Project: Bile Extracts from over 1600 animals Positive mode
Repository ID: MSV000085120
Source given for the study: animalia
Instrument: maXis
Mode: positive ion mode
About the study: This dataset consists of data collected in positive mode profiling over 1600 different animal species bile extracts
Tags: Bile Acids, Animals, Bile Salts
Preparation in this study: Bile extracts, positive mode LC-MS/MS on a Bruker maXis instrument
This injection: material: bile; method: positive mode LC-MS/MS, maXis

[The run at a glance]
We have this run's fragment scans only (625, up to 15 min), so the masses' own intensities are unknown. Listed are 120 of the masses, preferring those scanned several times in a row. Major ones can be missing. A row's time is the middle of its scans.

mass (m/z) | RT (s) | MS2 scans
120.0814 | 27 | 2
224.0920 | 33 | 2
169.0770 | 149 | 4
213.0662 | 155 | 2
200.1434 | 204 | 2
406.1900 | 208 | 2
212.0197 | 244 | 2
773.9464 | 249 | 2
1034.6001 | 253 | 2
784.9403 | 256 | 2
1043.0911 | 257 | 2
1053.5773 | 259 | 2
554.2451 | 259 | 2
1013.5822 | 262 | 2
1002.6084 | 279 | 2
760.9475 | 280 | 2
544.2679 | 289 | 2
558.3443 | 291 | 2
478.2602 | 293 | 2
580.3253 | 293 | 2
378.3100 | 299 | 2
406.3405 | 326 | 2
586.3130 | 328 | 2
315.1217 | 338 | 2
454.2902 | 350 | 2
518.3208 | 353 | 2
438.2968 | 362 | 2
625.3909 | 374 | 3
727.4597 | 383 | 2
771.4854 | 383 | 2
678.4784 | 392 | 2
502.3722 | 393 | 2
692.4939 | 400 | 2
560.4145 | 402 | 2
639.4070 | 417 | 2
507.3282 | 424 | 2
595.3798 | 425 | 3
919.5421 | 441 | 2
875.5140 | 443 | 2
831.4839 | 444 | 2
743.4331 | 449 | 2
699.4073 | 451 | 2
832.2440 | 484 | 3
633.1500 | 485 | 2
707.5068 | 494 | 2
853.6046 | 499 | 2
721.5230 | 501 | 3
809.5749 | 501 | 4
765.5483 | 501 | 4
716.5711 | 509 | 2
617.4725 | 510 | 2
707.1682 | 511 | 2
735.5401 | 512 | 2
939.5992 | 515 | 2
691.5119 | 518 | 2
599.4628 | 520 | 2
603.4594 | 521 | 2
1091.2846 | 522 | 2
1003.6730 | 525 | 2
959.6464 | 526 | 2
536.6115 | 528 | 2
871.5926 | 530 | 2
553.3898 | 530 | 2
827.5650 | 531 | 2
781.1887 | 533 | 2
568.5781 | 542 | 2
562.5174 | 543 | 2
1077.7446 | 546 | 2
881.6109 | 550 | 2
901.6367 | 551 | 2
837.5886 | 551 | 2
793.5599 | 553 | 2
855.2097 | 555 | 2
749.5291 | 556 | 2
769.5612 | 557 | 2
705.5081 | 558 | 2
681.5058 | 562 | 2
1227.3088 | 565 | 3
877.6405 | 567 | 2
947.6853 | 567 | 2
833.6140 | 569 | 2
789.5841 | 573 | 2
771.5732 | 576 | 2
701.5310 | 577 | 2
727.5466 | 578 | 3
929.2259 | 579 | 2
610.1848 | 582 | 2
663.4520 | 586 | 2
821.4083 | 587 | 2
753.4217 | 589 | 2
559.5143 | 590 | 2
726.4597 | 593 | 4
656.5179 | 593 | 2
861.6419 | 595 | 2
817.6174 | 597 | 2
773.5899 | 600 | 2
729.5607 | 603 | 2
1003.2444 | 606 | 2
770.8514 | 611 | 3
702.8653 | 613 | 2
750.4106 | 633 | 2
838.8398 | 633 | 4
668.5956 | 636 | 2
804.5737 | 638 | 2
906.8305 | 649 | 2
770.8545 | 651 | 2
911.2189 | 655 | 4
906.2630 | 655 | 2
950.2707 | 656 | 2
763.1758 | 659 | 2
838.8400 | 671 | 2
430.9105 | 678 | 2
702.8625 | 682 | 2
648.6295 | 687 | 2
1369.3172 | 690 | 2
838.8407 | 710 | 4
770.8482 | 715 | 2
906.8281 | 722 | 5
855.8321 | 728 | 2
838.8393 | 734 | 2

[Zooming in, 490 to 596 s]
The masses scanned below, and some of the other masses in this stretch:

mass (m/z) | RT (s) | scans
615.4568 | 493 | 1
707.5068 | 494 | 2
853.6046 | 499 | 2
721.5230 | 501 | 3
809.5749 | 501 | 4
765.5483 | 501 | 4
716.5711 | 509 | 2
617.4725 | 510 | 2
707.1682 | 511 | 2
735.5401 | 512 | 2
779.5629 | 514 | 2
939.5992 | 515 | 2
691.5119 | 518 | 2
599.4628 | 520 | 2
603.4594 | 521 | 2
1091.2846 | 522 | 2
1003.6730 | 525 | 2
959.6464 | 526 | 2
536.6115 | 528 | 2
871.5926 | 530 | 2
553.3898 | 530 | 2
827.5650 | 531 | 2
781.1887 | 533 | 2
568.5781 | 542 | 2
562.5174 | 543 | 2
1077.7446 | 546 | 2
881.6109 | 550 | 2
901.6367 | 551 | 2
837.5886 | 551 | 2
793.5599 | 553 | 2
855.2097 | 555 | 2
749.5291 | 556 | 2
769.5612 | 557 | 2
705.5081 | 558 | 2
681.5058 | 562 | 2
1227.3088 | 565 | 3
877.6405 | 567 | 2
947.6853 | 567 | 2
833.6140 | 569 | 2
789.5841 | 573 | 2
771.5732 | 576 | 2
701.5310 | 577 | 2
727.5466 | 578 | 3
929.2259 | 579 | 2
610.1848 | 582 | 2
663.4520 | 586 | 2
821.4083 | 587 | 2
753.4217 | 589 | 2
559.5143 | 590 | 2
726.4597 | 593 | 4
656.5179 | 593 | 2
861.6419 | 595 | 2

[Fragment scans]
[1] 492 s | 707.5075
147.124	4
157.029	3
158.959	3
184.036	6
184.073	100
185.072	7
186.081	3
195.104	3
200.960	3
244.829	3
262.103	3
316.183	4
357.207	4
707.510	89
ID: A weak lead: SM 35:6;O2, C40H71N2O6P, [M+H]+. Confidence 0.67.
Assigned peaks: 184.036 C4H11NO5P+; 184.073 C5H15NO4P+; 707.510 C40H72N2O6P+ (precursor)

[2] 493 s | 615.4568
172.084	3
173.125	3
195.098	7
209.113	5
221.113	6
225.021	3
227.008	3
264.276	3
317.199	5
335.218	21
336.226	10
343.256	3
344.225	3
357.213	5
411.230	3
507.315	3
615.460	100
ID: Ion C36H64NaO6+, likely [M+Na]+ of C36H64O6; structure open. Confidence 0.82. Class: Fatty Acyls. This scan alone may not settle the call.
Assigned peaks: 195.098 C9H16NaO3+; 209.113 C10H18NaO3+; 221.113 C11H18NaO3+; 317.199 C16H29O6+; 343.256 C21H36NaO2+; 615.460 C36H64NaO6+ (precursor)

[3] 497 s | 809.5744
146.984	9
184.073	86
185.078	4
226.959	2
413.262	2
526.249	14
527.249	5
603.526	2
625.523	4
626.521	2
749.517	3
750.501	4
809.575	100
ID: Best ion formula, uncertain: C45H82N2O8P+. This scan alone may not settle the call. Confidence 0.78.
Assigned peaks: 146.984 C4H4O4P+; 184.073 C5H15NO4P+; 526.249 C26H41NO8P+; 527.249 C25H40N2O8P+; 750.501 C42H73NO8P+ (loss of C3H9N); 809.575 C45H82N2O8P+ (precursor)

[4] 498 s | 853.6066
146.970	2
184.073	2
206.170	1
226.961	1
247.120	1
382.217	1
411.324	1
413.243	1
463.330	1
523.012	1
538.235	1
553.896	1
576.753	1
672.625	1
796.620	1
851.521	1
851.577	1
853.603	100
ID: Best ion formula, uncertain: C47H86N2O9P+.
Assigned peaks: 184.073 C5H15NO4P+; 853.603 C47H86N2O9P+ (precursor)

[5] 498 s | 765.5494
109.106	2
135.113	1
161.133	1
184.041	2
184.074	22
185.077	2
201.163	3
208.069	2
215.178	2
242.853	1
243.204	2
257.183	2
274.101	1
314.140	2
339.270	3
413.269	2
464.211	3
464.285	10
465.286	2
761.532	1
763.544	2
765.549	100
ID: A weak lead: SM 38:6;O3, C43H77N2O7P, [M+H]+. Confidence 0.62.
Assigned peaks: 135.113 C5H15N2O2+; 161.133 C12H17+; 201.163 C15H21+; 215.178 C16H23+; 243.204 C13H27N2O2+; 257.183 C13H25N2O3+; 314.140 C18H20NO4+; 339.270 C24H35O+

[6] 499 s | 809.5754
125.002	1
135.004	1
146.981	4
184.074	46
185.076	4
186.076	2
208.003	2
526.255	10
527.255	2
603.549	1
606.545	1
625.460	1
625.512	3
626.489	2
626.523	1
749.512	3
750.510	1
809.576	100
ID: Best ion formula, uncertain: C45H82N2O8P+. This scan alone may not settle the call. Confidence 0.82.
Assigned peaks: 526.255 C26H41NO8P+; 527.255 C25H40N2O8P+; 749.512 C43H74O8P+ (loss of C2H8N2); 809.576 C45H82N2O8P+ (precursor)

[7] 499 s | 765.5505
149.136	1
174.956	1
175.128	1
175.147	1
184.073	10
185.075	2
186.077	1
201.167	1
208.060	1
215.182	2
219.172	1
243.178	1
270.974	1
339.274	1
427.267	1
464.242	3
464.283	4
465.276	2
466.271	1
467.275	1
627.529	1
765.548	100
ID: A weak lead: SM 38:6;O3, C43H77N2O7P, [M+H]+. Confidence 0.59.
Assigned peaks: 174.956 C3N2O5P+; 175.147 C13H19+; 184.073 C5H15NO4P+; 208.060 C10H10NO4+; 339.274 C16H40N2O3P+; 466.271 C25H41NO5P+; 765.548 C43H78N2O7P+ (precursor)

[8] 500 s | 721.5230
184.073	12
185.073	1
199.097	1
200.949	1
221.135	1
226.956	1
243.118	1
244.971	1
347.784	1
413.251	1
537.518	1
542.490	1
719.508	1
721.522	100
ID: A weak lead: SM 36:6;O2, C41H73N2O6P, [M+H]+. Confidence 0.65.
Assigned peaks: 184.073 C5H15NO4P+; 243.118 C19H15+; 721.522 C41H74N2O6P+ (precursor)

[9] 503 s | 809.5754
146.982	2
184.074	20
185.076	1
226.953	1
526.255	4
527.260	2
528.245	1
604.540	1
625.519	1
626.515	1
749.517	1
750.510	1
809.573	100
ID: Best ion formula, uncertain: C45H82N2O8P+. This scan alone may not settle the call. Confidence 0.76.
Assigned peaks: 146.982 C4H4O4P+; 526.255 C26H41NO8P+; 809.573 C45H82N2O8P+ (precursor)

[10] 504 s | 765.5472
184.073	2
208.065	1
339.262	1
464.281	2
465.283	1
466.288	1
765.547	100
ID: A weak lead: SM 38:6;O3, C43H77N2O7P, [M+H]+. Confidence 0.57.
Assigned peaks: 464.281 C22H43NO7P+; 765.547 C43H78N2O7P+ (precursor)

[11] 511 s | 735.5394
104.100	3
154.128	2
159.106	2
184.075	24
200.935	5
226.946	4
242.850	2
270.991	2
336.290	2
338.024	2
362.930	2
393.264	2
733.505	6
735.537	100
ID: A weak lead: SM 37:6;O2, C42H75N2O6P, [M+H]+. This scan alone may not settle the call. Confidence 0.66.
Assigned peaks: 184.075 C12H10NO+; 336.290 C21H38NO2+; 735.537 C42H76N2O6P+ (precursor)

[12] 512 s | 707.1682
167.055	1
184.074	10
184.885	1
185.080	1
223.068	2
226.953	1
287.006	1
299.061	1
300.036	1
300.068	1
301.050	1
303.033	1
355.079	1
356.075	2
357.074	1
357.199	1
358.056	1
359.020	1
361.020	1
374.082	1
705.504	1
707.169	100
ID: Likely siloxane background ion. This scan alone may not settle the call. Confidence 0.93.

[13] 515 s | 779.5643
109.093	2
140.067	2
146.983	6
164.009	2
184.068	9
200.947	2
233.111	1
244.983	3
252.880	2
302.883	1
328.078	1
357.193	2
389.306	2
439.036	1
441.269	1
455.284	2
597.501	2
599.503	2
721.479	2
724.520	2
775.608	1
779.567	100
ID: Best ion formula, uncertain: C45H80O8P+. This ion alone may not settle the call.

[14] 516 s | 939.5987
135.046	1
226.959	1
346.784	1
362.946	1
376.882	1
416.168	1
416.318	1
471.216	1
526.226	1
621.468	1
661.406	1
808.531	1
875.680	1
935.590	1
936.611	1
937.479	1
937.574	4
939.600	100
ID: Best ion formula, uncertain: C49H89NaO13P+. This scan alone may not settle the call.

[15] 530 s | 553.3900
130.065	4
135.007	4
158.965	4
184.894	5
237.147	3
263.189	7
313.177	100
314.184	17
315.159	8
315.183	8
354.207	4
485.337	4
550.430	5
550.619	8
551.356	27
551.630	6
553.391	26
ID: Best ion formula, uncertain: C30H58NaO5S+. Confidence 0.71.
Possible structures for C30H58O5S [M+Na]+ (probability): Didodecyl 3,3'-sulphinylbispropionate, CCCCCCCCCCCCOC(=O)CC[S+]([O-])CCC(=O)OCCCCCCCCCCCC: 0.37; not listed: 0.63
Assigned peaks: 313.177 C15H30NaO3S+; 553.391 C30H58NaO5S+ (precursor)

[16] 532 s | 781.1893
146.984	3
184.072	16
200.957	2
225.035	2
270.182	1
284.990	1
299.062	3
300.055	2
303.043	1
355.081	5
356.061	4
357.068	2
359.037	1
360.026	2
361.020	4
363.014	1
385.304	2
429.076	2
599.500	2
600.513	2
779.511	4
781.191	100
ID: Likely siloxane background ion. This scan alone may not settle the call. Confidence 0.93.

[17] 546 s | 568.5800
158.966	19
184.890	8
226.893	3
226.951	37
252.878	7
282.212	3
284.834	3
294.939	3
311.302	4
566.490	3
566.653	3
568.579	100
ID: Likely inorganic or metal-containing ion. This scan alone may not settle the call. Confidence 0.65.

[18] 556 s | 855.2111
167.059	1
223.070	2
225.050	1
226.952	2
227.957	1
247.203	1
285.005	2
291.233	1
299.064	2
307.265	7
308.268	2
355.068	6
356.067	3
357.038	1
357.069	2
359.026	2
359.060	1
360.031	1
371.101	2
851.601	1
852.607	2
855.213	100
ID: Best ion formula, uncertain: C42H40NaO18+. This scan alone may not settle the call. Confidence 0.78.
Assigned peaks: 223.070 C13H12NaO2+; 225.050 C12H10NaO3+; 299.064 C18H12NaO3+; 855.213 C42H40NaO18+ (precursor)

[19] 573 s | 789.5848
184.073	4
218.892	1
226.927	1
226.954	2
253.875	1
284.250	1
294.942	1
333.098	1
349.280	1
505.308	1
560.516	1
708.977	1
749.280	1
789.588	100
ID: Ion C46H82N2O6P+, likely [M+H]+ of C46H81N2O6P; structure open. This scan alone may not settle the call. Confidence 0.75.
Assigned peaks: 184.073 C5H15NO4P+; 505.308 C29H46O5P+; 789.588 C46H82N2O6P+ (precursor)

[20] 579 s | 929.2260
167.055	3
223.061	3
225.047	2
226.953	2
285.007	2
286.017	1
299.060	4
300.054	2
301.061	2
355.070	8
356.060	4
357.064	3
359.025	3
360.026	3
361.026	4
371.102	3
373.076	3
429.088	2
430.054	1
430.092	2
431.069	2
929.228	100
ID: Likely siloxane background ion. This scan alone may not settle the call. Confidence 0.93.

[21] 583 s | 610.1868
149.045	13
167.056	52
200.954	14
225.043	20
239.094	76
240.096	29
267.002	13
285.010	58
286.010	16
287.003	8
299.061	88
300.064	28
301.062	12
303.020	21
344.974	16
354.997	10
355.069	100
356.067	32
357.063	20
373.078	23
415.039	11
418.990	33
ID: Likely siloxane background ion. This scan alone may not settle the call. Confidence 0.92.

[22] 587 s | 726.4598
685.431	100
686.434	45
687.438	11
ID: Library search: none. Candidate ion formulas, none certain: C35H68NO14+ 0.10.

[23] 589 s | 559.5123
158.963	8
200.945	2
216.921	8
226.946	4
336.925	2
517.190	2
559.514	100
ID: Likely inorganic or metal-containing ion. Confidence 0.80.

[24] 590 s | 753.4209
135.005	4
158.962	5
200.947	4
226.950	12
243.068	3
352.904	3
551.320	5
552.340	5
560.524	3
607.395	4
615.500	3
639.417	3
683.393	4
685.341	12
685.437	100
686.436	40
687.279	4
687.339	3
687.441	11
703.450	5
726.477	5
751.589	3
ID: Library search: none. No confident formula.

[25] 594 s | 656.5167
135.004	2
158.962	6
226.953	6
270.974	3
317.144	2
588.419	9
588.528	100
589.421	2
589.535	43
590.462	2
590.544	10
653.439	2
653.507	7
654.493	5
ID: Likely inorganic or metal-containing ion. Confidence 0.80.

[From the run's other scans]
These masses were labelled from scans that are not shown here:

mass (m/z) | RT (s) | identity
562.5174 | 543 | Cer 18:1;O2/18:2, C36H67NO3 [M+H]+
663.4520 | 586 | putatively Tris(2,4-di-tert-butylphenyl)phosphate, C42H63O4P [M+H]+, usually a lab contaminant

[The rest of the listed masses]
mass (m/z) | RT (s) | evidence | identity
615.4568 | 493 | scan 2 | probably C36H64O6 [M+Na]+
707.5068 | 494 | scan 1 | tentatively SM 35:6;O2, C40H71N2O6P [M+H]+
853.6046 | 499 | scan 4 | tentatively C47H86N2O9P+
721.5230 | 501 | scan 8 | tentatively SM 36:6;O2, C41H73N2O6P [M+H]+
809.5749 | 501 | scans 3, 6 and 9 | tentatively C45H82N2O8P+
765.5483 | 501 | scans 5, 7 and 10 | tentatively SM 38:6;O3, C43H77N2O7P [M+H]+
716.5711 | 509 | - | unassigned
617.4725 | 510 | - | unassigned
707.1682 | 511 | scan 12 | probably a siloxane background ion
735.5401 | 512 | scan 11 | tentatively SM 37:6;O2, C42H75N2O6P [M+H]+
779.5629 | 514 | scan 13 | tentatively C45H80O8P+
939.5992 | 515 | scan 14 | tentatively C49H89NaO13P+
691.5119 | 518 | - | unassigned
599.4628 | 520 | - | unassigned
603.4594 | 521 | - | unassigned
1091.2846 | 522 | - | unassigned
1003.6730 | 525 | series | probably an ethoxylated polymer, one of a series with steps of C2H4O
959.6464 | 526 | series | probably an ethoxylated polymer, one of a series with steps of C2H4O
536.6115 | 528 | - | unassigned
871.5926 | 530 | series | probably an ethoxylated polymer, one of a series with steps of C2H4O
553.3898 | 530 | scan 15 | tentatively C30H58NaO5S+
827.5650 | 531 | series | probably an ethoxylated polymer, one of a series with steps of C2H4O
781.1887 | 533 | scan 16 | probably a siloxane background ion
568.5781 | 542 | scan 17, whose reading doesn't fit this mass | unassigned
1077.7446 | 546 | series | probably an ethoxylated polymer, one of a series with steps of C2H4O
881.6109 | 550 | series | probably an ethoxylated polymer, one of a series with steps of C2H4O
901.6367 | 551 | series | probably an ethoxylated polymer, one of a series with steps of C2H4O
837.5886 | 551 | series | probably an ethoxylated polymer, one of a series with steps of C2H4O
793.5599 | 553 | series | probably an ethoxylated polymer, one of a series with steps of C2H4O
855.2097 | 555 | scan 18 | tentatively C42H40NaO18+
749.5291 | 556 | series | probably an ethoxylated polymer, one of a series with steps of C2H4O
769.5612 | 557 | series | probably an ethoxylated polymer, one of a series with steps of C2H4O
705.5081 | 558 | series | probably an ethoxylated polymer, one of a series with steps of C2H4O
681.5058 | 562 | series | probably an ethoxylated polymer, one of a series with steps of C2H4O
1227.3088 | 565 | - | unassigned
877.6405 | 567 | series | probably an ethoxylated polymer, one of a series with steps of C2H4O
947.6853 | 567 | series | probably an ethoxylated polymer, one of a series with steps of C2H4O
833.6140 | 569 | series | probably an ethoxylated polymer, one of a series with steps of C2H4O
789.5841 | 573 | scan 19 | probably C46H81N2O6P [M+H]+
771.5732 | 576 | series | probably an ethoxylated polymer, one of a series with steps of C2H4O
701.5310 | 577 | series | probably an ethoxylated polymer, one of a series with steps of C2H4O
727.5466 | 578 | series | probably an ethoxylated polymer, one of a series with steps of C2H4O
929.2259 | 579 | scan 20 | probably a siloxane background ion
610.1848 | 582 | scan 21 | probably a siloxane background ion
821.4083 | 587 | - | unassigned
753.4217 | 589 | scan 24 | unassigned
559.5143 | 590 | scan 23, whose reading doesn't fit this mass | unassigned
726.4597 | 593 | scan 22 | unassigned
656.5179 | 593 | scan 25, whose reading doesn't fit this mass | unassigned
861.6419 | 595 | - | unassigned